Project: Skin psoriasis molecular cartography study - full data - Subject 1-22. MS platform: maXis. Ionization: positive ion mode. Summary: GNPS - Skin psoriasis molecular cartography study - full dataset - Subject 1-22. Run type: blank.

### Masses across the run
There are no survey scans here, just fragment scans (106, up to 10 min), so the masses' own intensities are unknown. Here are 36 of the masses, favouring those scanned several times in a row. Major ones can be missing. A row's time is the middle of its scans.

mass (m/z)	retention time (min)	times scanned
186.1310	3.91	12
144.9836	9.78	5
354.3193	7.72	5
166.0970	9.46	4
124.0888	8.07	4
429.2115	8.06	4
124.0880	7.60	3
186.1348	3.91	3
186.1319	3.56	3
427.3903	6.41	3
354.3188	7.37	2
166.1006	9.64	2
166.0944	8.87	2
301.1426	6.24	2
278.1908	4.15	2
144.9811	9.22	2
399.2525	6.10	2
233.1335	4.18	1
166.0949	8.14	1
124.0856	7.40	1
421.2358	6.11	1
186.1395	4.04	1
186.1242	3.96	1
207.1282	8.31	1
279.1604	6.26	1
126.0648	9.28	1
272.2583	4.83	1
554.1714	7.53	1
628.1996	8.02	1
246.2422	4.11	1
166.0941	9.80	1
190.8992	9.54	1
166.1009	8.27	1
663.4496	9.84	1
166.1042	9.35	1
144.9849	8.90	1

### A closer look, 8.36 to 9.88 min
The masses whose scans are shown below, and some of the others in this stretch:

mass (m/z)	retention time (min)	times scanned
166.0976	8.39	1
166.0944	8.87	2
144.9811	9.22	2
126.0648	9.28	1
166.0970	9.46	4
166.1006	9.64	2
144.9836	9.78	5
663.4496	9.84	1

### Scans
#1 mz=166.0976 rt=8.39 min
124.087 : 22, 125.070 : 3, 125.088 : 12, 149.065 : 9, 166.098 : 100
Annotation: Ion C8H12N3O+, likely [M+H]+ of C8H11N3O; structure open.
Assigned peaks:
166.098 C8H12N3O+ precursor
125.070 C6H9N2O+ (loss of C2H3N)
124.087 C6H10N3+ (loss of C2H2O)

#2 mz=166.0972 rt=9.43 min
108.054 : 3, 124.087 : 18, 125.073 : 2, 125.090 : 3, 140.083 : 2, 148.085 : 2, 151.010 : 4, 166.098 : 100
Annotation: Ion C8H12N3O+, likely [M+H]+ of C8H11N3O; structure open. Class: Organonitrogen compounds.
Assigned peaks:
166.098 C8H12N3O+ precursor
140.083 C6H10N3O+ (loss of C2H2)
124.087 C6H10N3+ (loss of C2H2O)
108.054 C5H6N3+ (loss of C3H6O)
Structure candidates for C8H11N3O [M+H]+, most likely first:
5% N-(4,6-dimethylpyrimidin-2-yl)acetamide, CC(=O)Nc1nc(C)cc(C)n1
5% N-(2,5-dimethylpyrimidin-4-yl)acetamide, CC(=O)Nc1nc(C)ncc1C (in silico)
90% other

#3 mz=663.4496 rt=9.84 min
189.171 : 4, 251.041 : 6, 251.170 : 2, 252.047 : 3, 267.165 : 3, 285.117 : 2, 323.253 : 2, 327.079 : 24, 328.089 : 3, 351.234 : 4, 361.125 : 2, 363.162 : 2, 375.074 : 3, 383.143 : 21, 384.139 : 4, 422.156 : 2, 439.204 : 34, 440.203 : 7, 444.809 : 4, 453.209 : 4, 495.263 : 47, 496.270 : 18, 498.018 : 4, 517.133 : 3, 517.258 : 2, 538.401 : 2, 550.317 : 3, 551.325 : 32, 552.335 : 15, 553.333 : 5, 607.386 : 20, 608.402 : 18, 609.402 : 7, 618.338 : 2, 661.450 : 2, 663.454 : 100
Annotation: Level 3: C42H63O4P | [M+H]+ | Tris(2,4-di-tert-butylphenyl)phosphate or isomer | c1(OP(=O)(Oc2ccc(C(C)(C)C)cc2C(C)(C)C)Oc2ccc(C(C)(C)C)cc2C(C)(C)C)ccc(C(C)(C)C)cc1C(C)(C)C.
Assigned peaks:
663.454 C42H64O4P+ precursor
609.402 C38H58O4P+ (loss of C4H6)
552.335 C34H49O4P+•
551.325 C34H48O4P+ (loss of C8H16)
496.270 C30H41O4P+•
495.263 C30H40O4P+ (loss of C12H24)
439.204 C26H32O4P+
383.143 C22H24O4P+

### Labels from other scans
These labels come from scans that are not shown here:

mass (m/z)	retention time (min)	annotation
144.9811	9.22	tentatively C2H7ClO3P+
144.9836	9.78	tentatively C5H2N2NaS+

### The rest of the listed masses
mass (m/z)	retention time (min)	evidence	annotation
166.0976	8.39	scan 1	probably C8H11N3O [M+H]+
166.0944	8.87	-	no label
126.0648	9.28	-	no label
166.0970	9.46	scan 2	probably C8H11N3O [M+H]+
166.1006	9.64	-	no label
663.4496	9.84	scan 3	tentatively Tris(2,4-di-tert-butylphenyl)phosphate or an isomer, C42H63O4P [M+H]+, usually a lab contaminant